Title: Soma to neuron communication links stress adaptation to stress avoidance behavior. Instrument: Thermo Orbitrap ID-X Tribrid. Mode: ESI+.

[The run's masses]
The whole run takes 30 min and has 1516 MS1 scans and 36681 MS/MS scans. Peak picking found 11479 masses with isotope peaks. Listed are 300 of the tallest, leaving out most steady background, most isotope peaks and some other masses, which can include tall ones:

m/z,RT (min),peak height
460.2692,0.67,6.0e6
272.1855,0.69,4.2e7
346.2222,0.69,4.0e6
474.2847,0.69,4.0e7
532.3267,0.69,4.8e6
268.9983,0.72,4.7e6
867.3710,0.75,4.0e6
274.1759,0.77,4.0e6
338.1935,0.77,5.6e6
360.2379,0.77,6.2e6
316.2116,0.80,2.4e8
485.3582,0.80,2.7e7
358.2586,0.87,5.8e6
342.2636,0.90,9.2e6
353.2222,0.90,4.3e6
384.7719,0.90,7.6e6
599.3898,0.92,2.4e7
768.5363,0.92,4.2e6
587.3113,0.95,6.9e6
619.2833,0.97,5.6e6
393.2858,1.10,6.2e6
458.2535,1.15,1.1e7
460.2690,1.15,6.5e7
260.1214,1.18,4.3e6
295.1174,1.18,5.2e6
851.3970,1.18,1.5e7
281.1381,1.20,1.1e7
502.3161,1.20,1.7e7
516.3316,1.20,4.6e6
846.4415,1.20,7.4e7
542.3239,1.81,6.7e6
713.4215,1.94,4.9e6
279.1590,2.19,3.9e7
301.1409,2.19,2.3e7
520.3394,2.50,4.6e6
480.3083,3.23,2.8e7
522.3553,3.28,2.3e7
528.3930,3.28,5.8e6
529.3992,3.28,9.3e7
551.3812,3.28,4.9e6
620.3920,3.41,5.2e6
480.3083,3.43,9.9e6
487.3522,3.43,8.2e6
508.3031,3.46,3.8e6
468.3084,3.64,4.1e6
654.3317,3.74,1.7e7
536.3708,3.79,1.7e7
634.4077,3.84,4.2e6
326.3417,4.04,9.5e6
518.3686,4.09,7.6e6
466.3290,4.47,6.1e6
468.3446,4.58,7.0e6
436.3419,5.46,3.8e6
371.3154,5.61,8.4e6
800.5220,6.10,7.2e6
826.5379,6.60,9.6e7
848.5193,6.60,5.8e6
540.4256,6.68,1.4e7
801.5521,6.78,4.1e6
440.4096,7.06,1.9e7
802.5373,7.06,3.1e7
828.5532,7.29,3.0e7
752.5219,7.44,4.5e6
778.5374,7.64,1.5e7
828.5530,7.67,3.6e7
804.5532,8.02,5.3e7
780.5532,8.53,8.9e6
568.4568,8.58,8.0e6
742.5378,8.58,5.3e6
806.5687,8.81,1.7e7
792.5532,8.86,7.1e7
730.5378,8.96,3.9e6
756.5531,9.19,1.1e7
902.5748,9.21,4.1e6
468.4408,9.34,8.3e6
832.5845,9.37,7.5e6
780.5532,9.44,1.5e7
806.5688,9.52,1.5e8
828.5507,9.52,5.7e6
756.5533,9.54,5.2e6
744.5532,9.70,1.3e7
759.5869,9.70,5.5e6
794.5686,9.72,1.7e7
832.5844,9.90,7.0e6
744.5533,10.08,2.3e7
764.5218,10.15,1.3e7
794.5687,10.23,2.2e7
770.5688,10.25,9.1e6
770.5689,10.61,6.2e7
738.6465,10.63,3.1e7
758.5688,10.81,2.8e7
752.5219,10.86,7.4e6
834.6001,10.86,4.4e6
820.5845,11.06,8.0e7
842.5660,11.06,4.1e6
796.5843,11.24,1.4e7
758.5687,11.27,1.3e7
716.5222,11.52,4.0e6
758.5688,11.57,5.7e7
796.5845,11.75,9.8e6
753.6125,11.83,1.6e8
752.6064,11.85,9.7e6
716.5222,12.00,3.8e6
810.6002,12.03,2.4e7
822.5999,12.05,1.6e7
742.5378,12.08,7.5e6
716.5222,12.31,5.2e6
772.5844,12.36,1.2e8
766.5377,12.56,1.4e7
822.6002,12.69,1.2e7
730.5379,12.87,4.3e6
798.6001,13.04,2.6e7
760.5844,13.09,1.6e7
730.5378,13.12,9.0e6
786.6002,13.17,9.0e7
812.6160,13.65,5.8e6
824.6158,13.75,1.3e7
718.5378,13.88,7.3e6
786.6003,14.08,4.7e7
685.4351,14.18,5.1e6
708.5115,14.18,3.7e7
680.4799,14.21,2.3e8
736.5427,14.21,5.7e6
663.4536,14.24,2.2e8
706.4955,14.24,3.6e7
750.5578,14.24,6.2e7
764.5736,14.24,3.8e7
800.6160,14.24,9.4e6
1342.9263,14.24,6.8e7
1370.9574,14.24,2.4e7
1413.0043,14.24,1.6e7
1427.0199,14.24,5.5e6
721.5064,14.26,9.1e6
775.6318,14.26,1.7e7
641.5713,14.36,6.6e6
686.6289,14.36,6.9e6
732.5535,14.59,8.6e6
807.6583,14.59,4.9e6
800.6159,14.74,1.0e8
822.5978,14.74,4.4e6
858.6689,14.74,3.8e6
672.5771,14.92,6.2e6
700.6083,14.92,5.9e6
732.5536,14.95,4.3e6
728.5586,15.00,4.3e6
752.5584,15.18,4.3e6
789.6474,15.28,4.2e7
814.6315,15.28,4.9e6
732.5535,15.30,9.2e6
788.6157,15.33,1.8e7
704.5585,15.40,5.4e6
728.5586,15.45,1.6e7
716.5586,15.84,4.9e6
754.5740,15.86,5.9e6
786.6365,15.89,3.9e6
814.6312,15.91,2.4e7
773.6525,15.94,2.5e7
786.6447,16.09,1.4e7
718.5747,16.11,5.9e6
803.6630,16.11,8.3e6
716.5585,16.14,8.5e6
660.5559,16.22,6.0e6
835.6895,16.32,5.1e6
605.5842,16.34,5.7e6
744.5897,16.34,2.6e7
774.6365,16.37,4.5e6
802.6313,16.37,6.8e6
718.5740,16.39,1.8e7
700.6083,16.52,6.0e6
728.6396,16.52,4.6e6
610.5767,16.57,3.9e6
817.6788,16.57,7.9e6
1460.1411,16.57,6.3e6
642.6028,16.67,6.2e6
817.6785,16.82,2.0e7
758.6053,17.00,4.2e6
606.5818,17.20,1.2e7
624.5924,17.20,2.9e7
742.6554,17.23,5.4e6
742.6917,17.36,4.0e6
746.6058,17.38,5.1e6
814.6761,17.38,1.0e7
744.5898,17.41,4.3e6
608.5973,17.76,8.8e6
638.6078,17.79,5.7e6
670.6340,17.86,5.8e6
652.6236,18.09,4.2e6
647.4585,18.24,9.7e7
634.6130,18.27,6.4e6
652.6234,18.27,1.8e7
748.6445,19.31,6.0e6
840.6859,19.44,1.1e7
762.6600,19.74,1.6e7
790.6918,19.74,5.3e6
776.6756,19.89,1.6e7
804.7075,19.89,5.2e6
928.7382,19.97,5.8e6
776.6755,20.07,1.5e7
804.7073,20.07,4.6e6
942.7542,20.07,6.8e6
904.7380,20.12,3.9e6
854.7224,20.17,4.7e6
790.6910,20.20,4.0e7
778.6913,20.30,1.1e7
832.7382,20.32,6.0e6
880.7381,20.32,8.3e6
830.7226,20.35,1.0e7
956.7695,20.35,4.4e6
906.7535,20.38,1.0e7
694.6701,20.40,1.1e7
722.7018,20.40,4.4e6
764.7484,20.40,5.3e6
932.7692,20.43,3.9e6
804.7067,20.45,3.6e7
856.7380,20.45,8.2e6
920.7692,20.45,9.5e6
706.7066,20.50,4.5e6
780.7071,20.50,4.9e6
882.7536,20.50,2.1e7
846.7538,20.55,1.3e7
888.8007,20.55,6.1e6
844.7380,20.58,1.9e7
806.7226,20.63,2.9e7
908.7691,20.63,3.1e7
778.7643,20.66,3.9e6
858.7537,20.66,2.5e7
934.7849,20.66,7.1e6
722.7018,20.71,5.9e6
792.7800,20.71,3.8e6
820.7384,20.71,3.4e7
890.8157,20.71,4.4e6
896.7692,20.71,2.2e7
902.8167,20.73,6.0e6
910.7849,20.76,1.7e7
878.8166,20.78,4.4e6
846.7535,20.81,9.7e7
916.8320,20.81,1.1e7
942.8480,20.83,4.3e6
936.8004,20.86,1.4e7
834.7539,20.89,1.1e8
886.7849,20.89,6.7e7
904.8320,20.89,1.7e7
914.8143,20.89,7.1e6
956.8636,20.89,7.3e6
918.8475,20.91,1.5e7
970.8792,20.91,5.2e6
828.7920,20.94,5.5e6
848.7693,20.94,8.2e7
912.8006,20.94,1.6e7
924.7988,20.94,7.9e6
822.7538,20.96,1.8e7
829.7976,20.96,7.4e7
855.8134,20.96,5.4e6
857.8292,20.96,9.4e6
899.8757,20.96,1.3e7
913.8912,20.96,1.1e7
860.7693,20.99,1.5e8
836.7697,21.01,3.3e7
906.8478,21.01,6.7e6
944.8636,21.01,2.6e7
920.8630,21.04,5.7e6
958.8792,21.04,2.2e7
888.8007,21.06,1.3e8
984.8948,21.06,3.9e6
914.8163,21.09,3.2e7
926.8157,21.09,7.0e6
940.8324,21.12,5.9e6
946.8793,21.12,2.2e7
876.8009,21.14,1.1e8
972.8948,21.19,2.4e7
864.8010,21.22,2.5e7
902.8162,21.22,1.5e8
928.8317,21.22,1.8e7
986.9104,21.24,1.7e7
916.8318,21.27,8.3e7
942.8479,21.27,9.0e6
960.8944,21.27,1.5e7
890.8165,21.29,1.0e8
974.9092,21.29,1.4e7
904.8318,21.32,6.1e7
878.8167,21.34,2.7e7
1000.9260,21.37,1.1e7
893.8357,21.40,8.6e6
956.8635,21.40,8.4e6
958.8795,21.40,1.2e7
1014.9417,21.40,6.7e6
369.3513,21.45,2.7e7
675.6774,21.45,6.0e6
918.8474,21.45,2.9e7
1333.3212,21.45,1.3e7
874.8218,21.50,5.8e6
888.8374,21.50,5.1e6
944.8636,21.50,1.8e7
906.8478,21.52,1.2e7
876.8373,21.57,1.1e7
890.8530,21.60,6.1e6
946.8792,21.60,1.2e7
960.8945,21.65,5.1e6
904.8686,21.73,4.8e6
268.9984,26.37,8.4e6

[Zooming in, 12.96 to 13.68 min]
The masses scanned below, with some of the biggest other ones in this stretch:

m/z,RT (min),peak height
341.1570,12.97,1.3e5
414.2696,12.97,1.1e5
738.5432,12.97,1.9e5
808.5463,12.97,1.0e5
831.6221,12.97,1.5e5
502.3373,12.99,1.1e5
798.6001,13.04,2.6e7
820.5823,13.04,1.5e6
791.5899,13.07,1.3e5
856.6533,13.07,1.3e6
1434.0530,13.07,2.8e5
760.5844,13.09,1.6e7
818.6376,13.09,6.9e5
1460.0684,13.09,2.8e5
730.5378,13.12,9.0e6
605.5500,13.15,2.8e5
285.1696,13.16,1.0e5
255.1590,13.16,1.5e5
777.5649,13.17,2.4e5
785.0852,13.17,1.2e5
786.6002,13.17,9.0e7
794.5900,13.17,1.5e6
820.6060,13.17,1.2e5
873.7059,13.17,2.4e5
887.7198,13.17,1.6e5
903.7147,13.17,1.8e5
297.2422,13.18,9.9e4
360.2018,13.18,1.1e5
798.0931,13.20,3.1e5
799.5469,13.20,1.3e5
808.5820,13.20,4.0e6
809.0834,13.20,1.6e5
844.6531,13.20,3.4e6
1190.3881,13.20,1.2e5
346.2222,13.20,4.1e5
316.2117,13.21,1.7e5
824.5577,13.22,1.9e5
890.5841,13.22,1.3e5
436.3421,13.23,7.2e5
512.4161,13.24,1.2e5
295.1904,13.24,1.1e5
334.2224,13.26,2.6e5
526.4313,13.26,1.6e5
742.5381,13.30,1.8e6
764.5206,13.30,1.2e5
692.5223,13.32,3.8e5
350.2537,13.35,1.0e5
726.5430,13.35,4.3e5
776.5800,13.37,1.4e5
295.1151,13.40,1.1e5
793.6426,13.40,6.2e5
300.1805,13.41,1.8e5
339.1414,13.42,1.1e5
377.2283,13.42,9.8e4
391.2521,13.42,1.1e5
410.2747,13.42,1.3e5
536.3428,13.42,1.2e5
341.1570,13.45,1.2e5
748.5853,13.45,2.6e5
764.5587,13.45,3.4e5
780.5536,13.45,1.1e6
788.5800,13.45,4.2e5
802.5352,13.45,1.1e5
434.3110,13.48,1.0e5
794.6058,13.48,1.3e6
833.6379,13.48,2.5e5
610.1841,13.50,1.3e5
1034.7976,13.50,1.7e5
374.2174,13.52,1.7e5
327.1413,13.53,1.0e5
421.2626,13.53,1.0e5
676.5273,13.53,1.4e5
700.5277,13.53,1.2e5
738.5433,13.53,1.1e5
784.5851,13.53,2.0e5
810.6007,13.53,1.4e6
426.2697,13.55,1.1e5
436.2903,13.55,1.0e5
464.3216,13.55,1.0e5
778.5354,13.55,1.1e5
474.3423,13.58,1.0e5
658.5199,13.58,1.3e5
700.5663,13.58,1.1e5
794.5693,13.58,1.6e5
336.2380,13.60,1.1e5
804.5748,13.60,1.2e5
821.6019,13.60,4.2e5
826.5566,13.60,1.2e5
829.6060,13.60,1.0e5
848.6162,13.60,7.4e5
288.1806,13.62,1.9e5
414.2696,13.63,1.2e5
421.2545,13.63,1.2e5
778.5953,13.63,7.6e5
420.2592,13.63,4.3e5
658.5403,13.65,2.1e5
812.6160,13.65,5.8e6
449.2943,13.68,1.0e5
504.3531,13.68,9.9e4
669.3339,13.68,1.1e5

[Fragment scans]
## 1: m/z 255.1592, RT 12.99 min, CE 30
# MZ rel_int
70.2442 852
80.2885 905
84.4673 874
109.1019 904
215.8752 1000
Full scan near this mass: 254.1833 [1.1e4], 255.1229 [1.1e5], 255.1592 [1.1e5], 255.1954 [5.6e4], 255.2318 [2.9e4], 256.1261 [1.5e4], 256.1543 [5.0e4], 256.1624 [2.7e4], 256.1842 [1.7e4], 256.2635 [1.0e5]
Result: Best ion formula, uncertain: C14H23O4+. A better scan would help confirm this. Some main peaks are unassigned, so the spectrum may be mixed. The spectrum may be mixed.

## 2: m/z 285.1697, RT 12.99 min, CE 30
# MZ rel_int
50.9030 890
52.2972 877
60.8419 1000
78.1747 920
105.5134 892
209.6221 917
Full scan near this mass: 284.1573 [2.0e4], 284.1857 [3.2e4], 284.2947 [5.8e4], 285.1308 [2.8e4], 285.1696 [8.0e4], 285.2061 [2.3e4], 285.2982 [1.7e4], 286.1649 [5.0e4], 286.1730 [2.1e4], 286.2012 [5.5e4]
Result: Best ion formula, uncertain: C15H25O5+. This ion alone may not settle the call. Some main peaks are unassigned, so the spectrum may be mixed.

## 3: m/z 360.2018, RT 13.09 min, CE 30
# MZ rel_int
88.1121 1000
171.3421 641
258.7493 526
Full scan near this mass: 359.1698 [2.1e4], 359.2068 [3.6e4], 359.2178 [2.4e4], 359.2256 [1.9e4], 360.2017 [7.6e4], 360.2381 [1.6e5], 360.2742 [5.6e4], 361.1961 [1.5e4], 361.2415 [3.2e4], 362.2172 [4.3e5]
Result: Best ion formula, uncertain: C17H30NO7+. This ion alone may not settle the call. Some main peaks are unassigned, so the spectrum may be mixed. The spectrum may be mixed.

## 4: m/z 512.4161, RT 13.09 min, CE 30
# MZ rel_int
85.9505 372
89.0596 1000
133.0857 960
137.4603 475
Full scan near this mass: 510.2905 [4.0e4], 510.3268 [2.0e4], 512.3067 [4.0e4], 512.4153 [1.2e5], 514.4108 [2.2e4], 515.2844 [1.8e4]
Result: C26H58NO8+; most likely C26H54O8 as [M+NH4]+. No structure assigned. A better scan would help confirm this.
Assigned peaks:
  89.0596: C4H9O2+
  133.0857: C6H13O3+
Ranked candidates for C26H54O8 [M+NH4]+:
  Dodecylheptaglycol, CCCCCCCCCCCCOCCOCCOCCOCCOCCOCCOCCO: 0.41
  something else: 0.59

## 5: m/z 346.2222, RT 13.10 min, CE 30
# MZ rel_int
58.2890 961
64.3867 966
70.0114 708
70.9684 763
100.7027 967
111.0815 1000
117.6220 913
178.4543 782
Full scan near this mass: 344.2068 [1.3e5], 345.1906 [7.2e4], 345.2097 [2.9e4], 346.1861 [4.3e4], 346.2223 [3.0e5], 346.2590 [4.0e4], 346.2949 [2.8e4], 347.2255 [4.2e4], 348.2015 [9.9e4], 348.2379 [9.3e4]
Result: Best ion formula, uncertain: C17H32NO6+. A better scan would help confirm this. Some main peaks are unassigned, so the spectrum may be mixed.

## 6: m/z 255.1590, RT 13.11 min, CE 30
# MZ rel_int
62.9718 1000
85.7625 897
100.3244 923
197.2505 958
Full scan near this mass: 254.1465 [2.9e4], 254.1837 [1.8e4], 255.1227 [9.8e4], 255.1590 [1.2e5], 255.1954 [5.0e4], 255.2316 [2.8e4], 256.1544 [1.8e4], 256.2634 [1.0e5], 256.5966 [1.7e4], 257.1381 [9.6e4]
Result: Best ion formula, uncertain: C14H23O4+. A better scan would help confirm this. Some main peaks are unassigned, so the spectrum may be mixed. The spectrum may be mixed.

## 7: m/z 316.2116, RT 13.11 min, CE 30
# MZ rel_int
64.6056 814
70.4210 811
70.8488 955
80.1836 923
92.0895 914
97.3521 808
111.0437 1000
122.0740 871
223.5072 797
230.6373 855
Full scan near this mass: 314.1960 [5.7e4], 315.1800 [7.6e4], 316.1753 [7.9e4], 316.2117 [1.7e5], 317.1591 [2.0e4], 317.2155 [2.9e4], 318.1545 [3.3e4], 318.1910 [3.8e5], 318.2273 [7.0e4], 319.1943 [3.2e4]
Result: Best ion formula, uncertain: C16H30NO5+. Some main peaks are unassigned, so the spectrum may be mixed.

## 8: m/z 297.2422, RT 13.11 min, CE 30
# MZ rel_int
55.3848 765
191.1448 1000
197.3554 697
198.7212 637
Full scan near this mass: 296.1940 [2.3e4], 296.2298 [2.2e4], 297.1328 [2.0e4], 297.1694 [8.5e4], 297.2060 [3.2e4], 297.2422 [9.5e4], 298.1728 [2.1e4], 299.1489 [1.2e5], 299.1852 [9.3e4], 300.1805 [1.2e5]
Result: Best ion formula, uncertain: C18H33O3+. A better scan would help confirm this. Some main peaks are unassigned, so the spectrum may be mixed. The spectrum may be mixed.

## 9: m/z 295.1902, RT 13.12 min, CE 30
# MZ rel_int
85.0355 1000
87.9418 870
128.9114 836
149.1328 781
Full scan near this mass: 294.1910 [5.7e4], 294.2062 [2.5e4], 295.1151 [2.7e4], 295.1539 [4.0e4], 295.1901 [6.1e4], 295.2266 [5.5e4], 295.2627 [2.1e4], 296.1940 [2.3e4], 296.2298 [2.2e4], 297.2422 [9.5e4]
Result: Best ion formula, uncertain: C17H27O4+. A better scan would help confirm this. Some main peaks are unassigned, so the spectrum may be mixed. The spectrum may be mixed.

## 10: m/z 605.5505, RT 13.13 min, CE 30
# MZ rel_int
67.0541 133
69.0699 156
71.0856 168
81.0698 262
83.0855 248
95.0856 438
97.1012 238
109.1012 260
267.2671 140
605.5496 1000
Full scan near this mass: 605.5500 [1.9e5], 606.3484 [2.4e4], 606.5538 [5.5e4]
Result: Ion formula C39H73O4+; adduct and structure open. Class: Glycerolipids.
Assigned peaks:
  67.0541: C5H7+
  69.0699: C5H9+
  71.0856: C5H11+
  81.0698: C6H9+
  83.0855: C6H11+
  95.0856: C7H11+
  97.1012: C7H13+
  109.1012: C8H13+
  267.2671: C18H35O+
  605.5496: C39H73O4+ precursor

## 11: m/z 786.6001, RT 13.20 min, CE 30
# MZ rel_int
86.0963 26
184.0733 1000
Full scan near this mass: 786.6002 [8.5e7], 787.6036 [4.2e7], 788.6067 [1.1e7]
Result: Ion formula C44H85NO8P+; adduct and structure open. Class: Glycerophospholipids.
Assigned peaks:
  184.0733: C5H15NO4P+

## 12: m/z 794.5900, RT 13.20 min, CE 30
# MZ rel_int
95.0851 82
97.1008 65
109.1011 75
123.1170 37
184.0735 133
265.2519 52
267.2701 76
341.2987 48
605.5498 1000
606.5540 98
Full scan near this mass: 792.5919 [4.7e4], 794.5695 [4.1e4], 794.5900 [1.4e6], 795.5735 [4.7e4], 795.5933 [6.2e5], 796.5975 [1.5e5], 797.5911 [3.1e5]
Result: PG 36:1, C42H81O10P, [M+NH4]+; phosphatidylglycerol (or its isomer BMP) by its class-specific fragments.
Assigned peaks:
  95.0851: C7H11+
  97.1008: C7H13+
  109.1011: C8H13+
  265.2519: C18H33O+
  605.5498: C39H73O4+

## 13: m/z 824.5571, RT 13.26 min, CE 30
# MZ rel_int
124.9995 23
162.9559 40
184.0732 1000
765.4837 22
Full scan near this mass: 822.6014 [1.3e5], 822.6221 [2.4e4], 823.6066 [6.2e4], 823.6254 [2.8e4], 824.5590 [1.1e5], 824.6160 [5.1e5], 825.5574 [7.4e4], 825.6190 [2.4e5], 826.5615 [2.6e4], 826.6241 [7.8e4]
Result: Tentatively the lipid PC 36:2 (C44H84NO8P, [M+K]+). This ion alone may not settle the call. The spectrum may be mixed.
Assigned peaks:
  162.9559: C2H5KO4P+

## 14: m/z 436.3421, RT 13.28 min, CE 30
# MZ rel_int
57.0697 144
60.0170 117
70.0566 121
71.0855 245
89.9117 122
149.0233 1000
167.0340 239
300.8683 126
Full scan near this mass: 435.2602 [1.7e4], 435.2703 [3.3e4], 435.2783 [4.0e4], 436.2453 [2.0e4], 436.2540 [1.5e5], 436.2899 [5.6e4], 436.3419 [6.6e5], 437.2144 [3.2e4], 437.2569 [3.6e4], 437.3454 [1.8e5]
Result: C26H46NO4+; most likely C26H42O4 as [M+NH4]+. No structure assigned. Class: Benzene and substituted derivatives.
Assigned peaks:
  57.0697: C4H9+
  71.0855: C5H11+
  149.0233: C8H5O3+
  167.0340: C8H7O4+
Ranked candidates for C26H42O4 [M+NH4]+:
  Dinonyl phthalate, CCCCCCCCCOC(=O)c1ccccc1C(=O)OCCCCCCCCC: 0.11
  Octyl decyl phthalate, CCCCCCCCCCOC(=O)c1ccccc1C(=O)OCCCCCCCC: 0.05
  1-O-heptyl 2-O-undecyl benzene-1,2-dicarboxylate, CCCCCCCCCCCOC(=O)c1ccccc1C(=O)OCCCCCCC: 0.04
  bis(2-ethylheptyl) benzene-1,2-dicarboxylate, CCCCCC(CC)COC(=O)c1ccccc1C(=O)OCC(CC)CCCCC: 0.03
  something else: 0.77

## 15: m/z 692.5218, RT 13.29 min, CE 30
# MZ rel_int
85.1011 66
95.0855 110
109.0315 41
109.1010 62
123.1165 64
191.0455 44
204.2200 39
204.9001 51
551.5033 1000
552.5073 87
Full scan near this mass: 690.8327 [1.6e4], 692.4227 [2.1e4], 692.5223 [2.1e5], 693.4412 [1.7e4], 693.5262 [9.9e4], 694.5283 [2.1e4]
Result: Level 3: PE 32:0 | C37H74NO8P | [M+H]+. Only the total of carbons and double bonds is known.
Assigned peaks:
  85.1011: C6H13+
  95.0855: C7H11+
  109.1010: C8H13+
  123.1165: C9H15+
  191.0455: C7H12O4P+
  551.5033: C35H67O4+

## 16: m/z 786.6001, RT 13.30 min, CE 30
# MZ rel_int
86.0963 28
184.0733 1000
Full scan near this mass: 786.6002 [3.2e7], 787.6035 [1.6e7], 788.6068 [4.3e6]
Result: Comes out with scan 13, and the two masses fit one molecule, C44H84NO8P, as [M+K]+ there and [M+H]+ here. The ion is then C44H85NO8P+.
Assigned peaks:
  184.0733: C5H15NO4P+

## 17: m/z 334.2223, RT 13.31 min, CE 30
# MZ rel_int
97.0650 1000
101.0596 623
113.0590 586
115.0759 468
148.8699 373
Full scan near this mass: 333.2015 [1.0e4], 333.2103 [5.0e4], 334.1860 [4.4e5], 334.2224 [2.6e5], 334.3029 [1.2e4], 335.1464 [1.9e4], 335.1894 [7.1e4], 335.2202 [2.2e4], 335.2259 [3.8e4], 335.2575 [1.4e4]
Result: Ion formula C16H32NO6+; adduct and structure open.
Assigned peaks:
  97.0650: C6H9O+
  101.0596: C5H9O2+
  113.0590: C6H9O2+
  115.0759: C6H11O2+

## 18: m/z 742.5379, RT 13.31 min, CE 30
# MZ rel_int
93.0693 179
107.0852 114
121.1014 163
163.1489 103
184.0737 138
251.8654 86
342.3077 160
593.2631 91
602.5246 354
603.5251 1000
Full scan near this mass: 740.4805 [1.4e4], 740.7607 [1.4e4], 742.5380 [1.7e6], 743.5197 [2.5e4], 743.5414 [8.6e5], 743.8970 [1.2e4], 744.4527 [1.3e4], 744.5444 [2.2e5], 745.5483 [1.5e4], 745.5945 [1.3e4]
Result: C41H77NO8P+; most likely C41H76NO8P as [M+H]+. No structure assigned. Class: Glycerophospholipids.
Assigned peaks:
  93.0693: C7H9+
  107.0852: C8H11+
  121.1014: C9H13+
  184.0737: C5H15NO4P+
  602.5246: C35H73NO4P+

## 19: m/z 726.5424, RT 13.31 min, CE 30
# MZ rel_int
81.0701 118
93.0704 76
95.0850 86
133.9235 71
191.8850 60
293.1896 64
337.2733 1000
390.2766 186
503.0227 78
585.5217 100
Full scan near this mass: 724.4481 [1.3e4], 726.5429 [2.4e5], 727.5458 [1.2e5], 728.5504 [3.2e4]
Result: C41H77NO7P+; most likely C41H76NO7P as [M+H]+. No structure assigned. Class: Glycerophospholipids.
Assigned peaks:
  81.0701: C6H9+
  93.0704: C7H9+
  95.0850: C7H11+
  293.1896: C21H25O+
  337.2733: C21H37O3+
  390.2766: C20H41NO4P+
  585.5217: C39H69O3+

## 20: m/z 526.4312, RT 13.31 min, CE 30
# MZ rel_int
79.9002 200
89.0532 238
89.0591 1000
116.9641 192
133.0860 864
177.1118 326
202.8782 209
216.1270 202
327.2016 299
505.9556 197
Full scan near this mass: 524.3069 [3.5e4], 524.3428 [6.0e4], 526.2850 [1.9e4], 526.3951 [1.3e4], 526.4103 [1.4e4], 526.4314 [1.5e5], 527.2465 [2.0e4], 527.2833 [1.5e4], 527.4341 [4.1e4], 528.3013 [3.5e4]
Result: C27H60NO8+; most likely C27H56O8 as [M+NH4]+. No structure assigned. Class: Organooxygen compounds.
Assigned peaks:
  327.2016: C14H31O8+
Ranked candidates for C27H56O8 [M+NH4]+:
  CCCCCCCCCCCCCOCCOCCOCCOCCOCCOCCOCCO: 0.19
  CCCCCCCCCCCC(C)OCCOCCOCCOCCOCCOCCOCCO (in silico): 0.10
  something else: 0.71

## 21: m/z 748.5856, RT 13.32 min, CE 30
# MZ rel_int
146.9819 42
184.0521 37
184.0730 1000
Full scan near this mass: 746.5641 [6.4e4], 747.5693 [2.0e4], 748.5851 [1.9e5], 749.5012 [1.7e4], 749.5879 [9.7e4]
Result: C41H83NO8P+; most likely C41H82NO8P as [M+H]+. No structure assigned. Class: Glycerophospholipids.
Assigned peaks:
  184.0730: C5H15NO4P+

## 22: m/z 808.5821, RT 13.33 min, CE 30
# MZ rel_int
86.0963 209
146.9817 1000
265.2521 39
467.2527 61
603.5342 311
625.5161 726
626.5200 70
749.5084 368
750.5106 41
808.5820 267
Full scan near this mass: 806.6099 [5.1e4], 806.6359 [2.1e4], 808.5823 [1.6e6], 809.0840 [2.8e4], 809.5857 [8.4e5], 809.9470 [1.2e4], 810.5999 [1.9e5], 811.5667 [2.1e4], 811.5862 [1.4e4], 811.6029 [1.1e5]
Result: Ion formula C44H84NNaO8P+; adduct and structure open. Class: Glycerophospholipids.
Assigned peaks:
  86.0963: C5H12N+
  146.9817: C2H5NaO4P+
  467.2527: C23H41NaO6P+
  603.5342: C39H71O4+
  749.5084: C41H75NaO8P+ loss of C3H9N
  808.5820: C44H84NNaO8P+ precursor

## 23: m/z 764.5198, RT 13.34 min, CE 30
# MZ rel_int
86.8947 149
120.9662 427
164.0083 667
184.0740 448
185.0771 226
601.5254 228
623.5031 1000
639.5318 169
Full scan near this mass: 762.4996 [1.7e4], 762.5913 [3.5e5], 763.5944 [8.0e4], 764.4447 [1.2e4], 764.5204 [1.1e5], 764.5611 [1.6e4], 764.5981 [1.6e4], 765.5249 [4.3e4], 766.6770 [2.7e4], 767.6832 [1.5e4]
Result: Elutes with scan 18, and together they fit one molecule, C41H76NO8P, as [M+H]+ there and [M+Na]+ here. The ion is then C41H76NNaO8P+.
Assigned peaks:
  164.0083: C2H8NNaO4P+
  184.0740: C5H15NO4P+
  623.5031: C37H70NO4P+•

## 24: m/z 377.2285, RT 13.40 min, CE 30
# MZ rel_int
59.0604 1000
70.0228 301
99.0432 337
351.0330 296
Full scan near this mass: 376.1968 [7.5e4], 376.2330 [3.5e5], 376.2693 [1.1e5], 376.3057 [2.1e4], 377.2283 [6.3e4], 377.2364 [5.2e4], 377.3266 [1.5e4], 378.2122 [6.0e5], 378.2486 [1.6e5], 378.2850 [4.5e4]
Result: Best ion formula, uncertain: C20H34NaO5+. This ion alone may not settle the call. Some main peaks are unassigned, so the spectrum may be mixed. The spectrum may be mixed.

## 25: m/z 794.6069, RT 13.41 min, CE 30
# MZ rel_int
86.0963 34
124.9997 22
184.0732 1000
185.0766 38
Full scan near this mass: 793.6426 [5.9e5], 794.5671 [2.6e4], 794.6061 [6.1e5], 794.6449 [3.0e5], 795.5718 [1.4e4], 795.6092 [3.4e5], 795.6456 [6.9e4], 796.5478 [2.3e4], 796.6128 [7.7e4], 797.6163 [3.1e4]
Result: C46H85NO7P+; most likely C46H84NO7P as [M+H]+. No structure assigned. Class: Glycerophospholipids.
Assigned peaks:
  184.0732: C5H15NO4P+

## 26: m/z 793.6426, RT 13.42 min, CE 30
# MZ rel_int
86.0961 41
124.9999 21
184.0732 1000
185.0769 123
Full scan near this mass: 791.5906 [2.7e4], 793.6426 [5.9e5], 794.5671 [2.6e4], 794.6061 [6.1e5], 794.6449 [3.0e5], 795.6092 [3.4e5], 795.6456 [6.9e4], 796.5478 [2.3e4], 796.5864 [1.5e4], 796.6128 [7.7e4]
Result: C43H90N2O8P+; most likely C43H86NO8P as [M+NH4]+. No structure assigned.
Assigned peaks:
  86.0961: C5H12N+
  184.0732: C5H15NO4P+

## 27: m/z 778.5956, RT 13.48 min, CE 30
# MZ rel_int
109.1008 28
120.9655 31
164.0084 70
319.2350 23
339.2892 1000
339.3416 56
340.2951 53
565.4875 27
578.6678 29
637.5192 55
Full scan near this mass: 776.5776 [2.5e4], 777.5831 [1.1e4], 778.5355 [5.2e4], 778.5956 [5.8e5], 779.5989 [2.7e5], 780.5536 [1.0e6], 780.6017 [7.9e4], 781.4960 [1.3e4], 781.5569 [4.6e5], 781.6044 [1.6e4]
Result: Best ion formula, uncertain: C42H85NO9P+.
Assigned peaks:
  339.2892: C21H39O3+

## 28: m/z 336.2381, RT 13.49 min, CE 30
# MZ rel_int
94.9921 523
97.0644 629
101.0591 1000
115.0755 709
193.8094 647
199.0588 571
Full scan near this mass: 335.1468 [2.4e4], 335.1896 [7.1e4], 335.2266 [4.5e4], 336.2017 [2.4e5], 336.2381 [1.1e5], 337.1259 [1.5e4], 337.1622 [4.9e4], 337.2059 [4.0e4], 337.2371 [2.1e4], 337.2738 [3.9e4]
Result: Ion formula C16H34NO6+; adduct and structure open.
Assigned peaks:
  97.0644: C6H9O+
  101.0591: C5H9O2+
  115.0755: C6H11O2+

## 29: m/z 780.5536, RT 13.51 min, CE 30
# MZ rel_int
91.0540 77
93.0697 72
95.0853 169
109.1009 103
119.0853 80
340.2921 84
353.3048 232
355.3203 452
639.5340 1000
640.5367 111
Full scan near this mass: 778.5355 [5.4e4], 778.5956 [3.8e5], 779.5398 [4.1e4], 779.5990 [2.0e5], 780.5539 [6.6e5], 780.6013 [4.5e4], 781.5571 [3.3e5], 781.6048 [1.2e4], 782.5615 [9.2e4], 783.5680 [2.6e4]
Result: Ion formula C44H79NO8P+; adduct and structure open. Class: Glycerophospholipids.
Assigned peaks:
  91.0540: C7H7+
  93.0697: C7H9+
  95.0853: C7H11+
  109.1009: C8H13+
  119.0853: C9H11+
  353.3048: C22H41O3+
  355.3203: C22H43O3+
  639.5340: C42H71O4+

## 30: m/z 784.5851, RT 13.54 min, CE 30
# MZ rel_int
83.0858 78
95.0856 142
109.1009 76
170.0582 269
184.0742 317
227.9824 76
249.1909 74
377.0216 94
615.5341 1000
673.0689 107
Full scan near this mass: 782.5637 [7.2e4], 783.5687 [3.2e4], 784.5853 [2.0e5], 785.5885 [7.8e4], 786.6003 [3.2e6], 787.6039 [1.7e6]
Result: C44H83NO8P+; most likely C44H82NO8P as [M+H]+. No structure assigned. Class: Glycerophospholipids.
Assigned peaks:
  83.0858: C6H11+
  95.0856: C7H11+
  109.1009: C8H13+
  170.0582: C4H13NO4P+
  615.5341: C40H71O4+
Ranked candidates for C44H82NO8P [M+H]+:
  CCCCCC=CCC=CCCCCCCCC(=O)OCC(COP(=O)(O)OCCN(C)C)OC(=O)CCCCCCCCC=CCCCCCCCC (in silico): 0.10
  something else: 0.90

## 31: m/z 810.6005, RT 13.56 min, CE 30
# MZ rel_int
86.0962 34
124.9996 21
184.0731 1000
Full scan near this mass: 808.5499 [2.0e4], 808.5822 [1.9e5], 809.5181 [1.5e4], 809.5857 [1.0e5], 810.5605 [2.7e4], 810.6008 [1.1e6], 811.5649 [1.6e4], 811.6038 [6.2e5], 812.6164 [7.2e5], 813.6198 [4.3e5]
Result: Fragments are those of a phosphatidylcholine. Mass fits PC 38:4, C46H84NO8P, as [M+H]+.
Assigned peaks:
  184.0731: C5H15NO4P+

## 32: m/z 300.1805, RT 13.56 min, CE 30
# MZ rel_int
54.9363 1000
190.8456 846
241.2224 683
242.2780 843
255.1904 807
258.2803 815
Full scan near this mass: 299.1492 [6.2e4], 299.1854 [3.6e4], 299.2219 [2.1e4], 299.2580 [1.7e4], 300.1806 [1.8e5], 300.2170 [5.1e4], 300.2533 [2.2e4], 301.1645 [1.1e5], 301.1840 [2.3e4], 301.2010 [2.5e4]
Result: Best ion formula, uncertain: C15H26NO5+. This ion alone may not settle the call. Some main peaks are unassigned, so the spectrum may be mixed.

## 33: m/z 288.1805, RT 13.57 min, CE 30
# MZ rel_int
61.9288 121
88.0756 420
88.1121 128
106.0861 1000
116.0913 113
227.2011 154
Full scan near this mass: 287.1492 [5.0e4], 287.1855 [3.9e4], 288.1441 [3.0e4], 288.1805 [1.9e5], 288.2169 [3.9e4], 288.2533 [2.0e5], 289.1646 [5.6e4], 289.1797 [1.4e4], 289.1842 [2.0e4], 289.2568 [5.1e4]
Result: Ion formula C14H26NO5+; adduct and structure open. A better scan would help confirm this. The spectrum may be mixed.
Assigned peaks:
  88.0756: C4H10NO+
  88.1121: C5H14N+
  106.0861: C4H12NO2+

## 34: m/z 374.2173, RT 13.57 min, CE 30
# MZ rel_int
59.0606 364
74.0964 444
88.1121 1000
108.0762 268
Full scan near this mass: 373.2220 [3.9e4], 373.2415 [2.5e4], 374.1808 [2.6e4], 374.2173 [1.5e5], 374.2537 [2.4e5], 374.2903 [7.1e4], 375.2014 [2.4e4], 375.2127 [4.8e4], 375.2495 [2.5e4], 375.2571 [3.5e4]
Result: Best ion formula, uncertain: C18H32NO7+. A better scan would help confirm this. The spectrum may be mixed.
Assigned peaks:
  74.0964: C4H12N+
  88.1121: C5H14N+

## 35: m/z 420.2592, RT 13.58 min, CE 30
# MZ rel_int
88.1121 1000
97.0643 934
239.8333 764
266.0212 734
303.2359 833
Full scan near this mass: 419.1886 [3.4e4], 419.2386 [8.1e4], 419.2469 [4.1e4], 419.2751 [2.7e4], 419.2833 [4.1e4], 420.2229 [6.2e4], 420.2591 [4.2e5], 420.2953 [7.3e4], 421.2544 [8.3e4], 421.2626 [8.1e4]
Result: Best ion formula, uncertain: C20H38NO8+. A better scan would help confirm this.

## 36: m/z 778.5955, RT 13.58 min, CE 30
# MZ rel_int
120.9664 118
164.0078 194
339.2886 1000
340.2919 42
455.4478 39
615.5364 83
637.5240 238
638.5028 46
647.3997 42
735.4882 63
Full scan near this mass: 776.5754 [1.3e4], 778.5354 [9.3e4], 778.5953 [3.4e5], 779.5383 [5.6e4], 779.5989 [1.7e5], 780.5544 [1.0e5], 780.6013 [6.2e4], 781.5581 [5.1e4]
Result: Best ion formula, uncertain: C42H85NO9P+.
Assigned peaks:
  339.2886: C21H39O3+

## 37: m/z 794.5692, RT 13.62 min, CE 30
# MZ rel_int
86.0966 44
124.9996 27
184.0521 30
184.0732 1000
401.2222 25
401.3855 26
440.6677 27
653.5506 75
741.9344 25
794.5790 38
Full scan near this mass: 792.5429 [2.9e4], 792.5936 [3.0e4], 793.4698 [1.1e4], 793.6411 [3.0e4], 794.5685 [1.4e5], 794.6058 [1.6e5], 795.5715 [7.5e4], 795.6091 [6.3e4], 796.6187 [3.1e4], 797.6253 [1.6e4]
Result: Ion formula C45H81NO8P+; adduct and structure open. Class: Glycerophospholipids.
Assigned peaks:
  86.0966: C5H12N+
  184.0732: C5H15NO4P+
  653.5506: C43H73O4+

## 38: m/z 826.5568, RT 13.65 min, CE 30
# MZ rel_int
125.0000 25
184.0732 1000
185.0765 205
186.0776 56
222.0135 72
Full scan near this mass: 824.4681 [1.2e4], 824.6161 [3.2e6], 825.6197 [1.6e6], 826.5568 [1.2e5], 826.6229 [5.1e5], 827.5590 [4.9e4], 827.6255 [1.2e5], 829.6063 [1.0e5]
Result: Best ion formula, uncertain: C45H81NO10P+. The spectrum may be mixed.
Assigned peaks:
  184.0732: C5H15NO4P+
Ranked candidates for C45H80NO10P [M+H]+:
  CCCCCCCCCCCCCCCCC(=O)OCC(COP(=O)([O-])OCC[N+](C)(C)C)OC(=O)CCCC=CCC1C=CC(=O)C1C=CC(O)CCCCC: 0.13
  CCCCCCCCCCCCCCCCC(=O)OC(COC(=O)CCCC=CCC1C=CC(=O)C1C=CC(O)CCCCC)COP(=O)([O-])OCC[N+](C)(C)C: 0.07
  something else: 0.80

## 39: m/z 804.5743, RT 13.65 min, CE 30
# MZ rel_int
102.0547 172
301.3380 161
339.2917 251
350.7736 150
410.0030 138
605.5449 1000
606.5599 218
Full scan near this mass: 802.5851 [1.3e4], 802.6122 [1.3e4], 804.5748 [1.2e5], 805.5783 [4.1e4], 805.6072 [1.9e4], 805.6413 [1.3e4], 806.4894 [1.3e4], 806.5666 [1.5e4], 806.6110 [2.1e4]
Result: Best ion formula, uncertain: C43H83NO10P+.

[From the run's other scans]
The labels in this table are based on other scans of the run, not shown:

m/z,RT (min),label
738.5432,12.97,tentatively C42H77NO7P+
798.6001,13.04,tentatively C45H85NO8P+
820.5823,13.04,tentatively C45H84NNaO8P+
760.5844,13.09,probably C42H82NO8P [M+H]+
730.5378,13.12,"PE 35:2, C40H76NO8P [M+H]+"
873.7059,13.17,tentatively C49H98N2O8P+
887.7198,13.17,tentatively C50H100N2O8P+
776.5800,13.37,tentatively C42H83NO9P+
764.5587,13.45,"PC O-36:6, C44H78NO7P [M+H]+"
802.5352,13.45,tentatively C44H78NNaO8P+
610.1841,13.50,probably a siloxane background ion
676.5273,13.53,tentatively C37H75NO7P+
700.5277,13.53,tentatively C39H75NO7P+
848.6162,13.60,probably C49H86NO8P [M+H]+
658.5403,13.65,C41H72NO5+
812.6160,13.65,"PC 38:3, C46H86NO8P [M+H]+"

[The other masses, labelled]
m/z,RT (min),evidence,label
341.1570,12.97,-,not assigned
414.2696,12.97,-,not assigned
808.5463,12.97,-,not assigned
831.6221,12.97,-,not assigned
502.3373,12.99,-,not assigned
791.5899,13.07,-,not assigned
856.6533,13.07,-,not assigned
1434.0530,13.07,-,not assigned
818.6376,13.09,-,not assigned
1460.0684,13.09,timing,probably [2M+H]+ of the molecule that gives 730.5378 (PE 35:2)
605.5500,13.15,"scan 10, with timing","C39H73O4+, probably an in-source fragment of the molecule that gives 794.5900 (PG 36:1 or its isomer BMP)"
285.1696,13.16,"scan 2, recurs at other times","tentatively C15H25O5+ (the spectrum may be mixed) (perhaps background, or a peak's tail)"
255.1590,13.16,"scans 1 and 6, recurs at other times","tentatively C14H23O4+ (the spectrum may be mixed) (perhaps background, or a peak's tail)"
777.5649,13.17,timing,probably [M+H]+ of the molecule that gives 794.5900 (PG 36:1 or its isomer BMP)
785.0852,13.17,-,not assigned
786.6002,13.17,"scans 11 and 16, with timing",probably [M+H]+ of the molecule that gives 824.5577 (tentatively PC 36:2)
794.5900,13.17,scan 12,"PG 36:1 or its isomer BMP, C42H81O10P [M+NH4]+"
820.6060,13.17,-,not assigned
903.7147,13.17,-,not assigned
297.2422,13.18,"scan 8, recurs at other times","tentatively C18H33O3+ (the spectrum may be mixed) (perhaps background, or a peak's tail)"
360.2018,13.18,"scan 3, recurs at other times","tentatively C17H30NO7+ (the spectrum may be mixed) (perhaps background, or a peak's tail)"
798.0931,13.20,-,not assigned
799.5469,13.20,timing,probably [M+Na]+ of the molecule that gives 794.5900 (PG 36:1 or its isomer BMP)
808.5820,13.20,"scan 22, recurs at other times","C44H84NNaO8P+ (perhaps background, or a peak's tail)"
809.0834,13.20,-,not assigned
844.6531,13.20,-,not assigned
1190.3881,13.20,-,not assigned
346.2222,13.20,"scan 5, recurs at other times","tentatively C17H32NO6+ (the spectrum may be mixed) (perhaps background, or a peak's tail)"
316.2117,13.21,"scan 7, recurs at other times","tentatively C16H30NO5+ (the spectrum may be mixed) (perhaps background, or a peak's tail)"
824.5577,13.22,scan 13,"tentatively PC 36:2, C44H84NO8P [M+K]+ (the spectrum may be mixed)"
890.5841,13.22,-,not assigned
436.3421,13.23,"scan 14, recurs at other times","probably C26H42O4 [M+NH4]+ (perhaps background, or a peak's tail)"
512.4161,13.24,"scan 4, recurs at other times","probably C26H54O8 [M+NH4]+ (perhaps background, or a peak's tail)"
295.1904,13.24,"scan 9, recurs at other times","tentatively C17H27O4+ (the spectrum may be mixed) (perhaps background, or a peak's tail)"
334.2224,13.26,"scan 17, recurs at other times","C16H32NO6+ (perhaps background, or a peak's tail)"
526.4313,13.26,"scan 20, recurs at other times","probably C27H56O8 [M+NH4]+ (perhaps background, or a peak's tail)"
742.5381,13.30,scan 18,probably C41H76NO8P [M+H]+
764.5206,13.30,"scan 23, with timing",probably [M+Na]+ of the molecule that gives 742.5381 (C41H76NO8P)
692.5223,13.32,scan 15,"PE 32:0, C37H74NO8P [M+H]+"
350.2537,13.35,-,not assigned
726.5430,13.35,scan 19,probably C41H76NO7P [M+H]+
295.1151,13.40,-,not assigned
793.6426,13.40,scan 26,probably C43H86NO8P [M+NH4]+
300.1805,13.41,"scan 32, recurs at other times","tentatively C15H26NO5+ (the spectrum may be mixed) (perhaps background, or a peak's tail)"
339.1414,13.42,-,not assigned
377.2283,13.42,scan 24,tentatively C20H34NaO5+ (the spectrum may be mixed)
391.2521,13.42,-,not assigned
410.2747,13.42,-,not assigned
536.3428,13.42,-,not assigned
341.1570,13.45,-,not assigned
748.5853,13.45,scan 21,probably C41H82NO8P [M+H]+
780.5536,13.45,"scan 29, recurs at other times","C44H79NO8P+ (perhaps background, or a peak's tail)"
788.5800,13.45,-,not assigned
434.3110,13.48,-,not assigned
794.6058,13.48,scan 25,probably C46H84NO7P [M+H]+
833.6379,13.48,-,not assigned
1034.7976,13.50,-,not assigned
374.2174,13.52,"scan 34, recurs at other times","tentatively C18H32NO7+ (the spectrum may be mixed) (perhaps background, or a peak's tail)"
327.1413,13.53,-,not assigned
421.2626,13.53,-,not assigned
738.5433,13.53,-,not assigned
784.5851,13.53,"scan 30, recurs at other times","probably C44H82NO8P [M+H]+ (perhaps background, or a peak's tail)"
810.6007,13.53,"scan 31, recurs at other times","PC 38:4, C46H84NO8P [M+H]+ (perhaps background, or a peak's tail)"
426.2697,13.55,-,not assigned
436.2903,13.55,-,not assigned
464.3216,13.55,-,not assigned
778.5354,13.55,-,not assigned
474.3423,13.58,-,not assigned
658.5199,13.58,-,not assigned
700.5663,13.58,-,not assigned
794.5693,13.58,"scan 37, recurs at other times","C45H81NO8P+ (perhaps background, or a peak's tail)"
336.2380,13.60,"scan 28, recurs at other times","C16H34NO6+ (perhaps background, or a peak's tail)"
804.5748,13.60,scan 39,"tentatively C43H83NO10P+, which with 821.6019 fits [M+H]+ of C43H82NO10P"
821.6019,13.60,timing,probably [M+NH4]+ of the molecule that gives 804.5748 (tentatively C43H82NO10P)
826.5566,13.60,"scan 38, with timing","tentatively C45H81NO10P+ (the spectrum may be mixed), though it may just be [M+Na]+ of the molecule that gives 804.5748 (tentatively C43H82NO10P)"
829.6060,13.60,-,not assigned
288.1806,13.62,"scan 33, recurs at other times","probably C14H26NO5+ (the spectrum may be mixed) (perhaps background, or a peak's tail)"
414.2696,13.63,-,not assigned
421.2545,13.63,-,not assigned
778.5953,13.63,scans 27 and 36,tentatively C42H85NO9P+
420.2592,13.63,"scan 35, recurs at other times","tentatively C20H38NO8+ (perhaps background, or a peak's tail)"
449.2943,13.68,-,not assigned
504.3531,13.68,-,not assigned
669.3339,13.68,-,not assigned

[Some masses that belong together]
- At 13.12 min, 2 masses probably come from one molecule, PE 35:2 (C40H76NO8P): 730.5378 [M+H]+ and 1460.0684 [2M+H]+.
- At 13.17 min, 4 masses probably come from one molecule, PG 36:1 or its isomer BMP (C42H81O10P): 794.5900 [M+NH4]+, 777.5649 [M+H]+, 799.5469 [M+Na]+ and 605.5500 fragment.
- At 13.22 min, 2 masses probably come from one molecule, tentatively PC 36:2 (C44H84NO8P): 824.5577 [M+K]+ and 786.6002 [M+H]+.
- At 13.30 min, 2 masses probably come from one molecule, C41H76NO8P: 742.5381 [M+H]+ and 764.5206 [M+Na]+.
- At 13.60 min, 2 masses probably come from one molecule, C43H82NO10P: 804.5748 [M+H]+ and 821.6019 [M+NH4]+.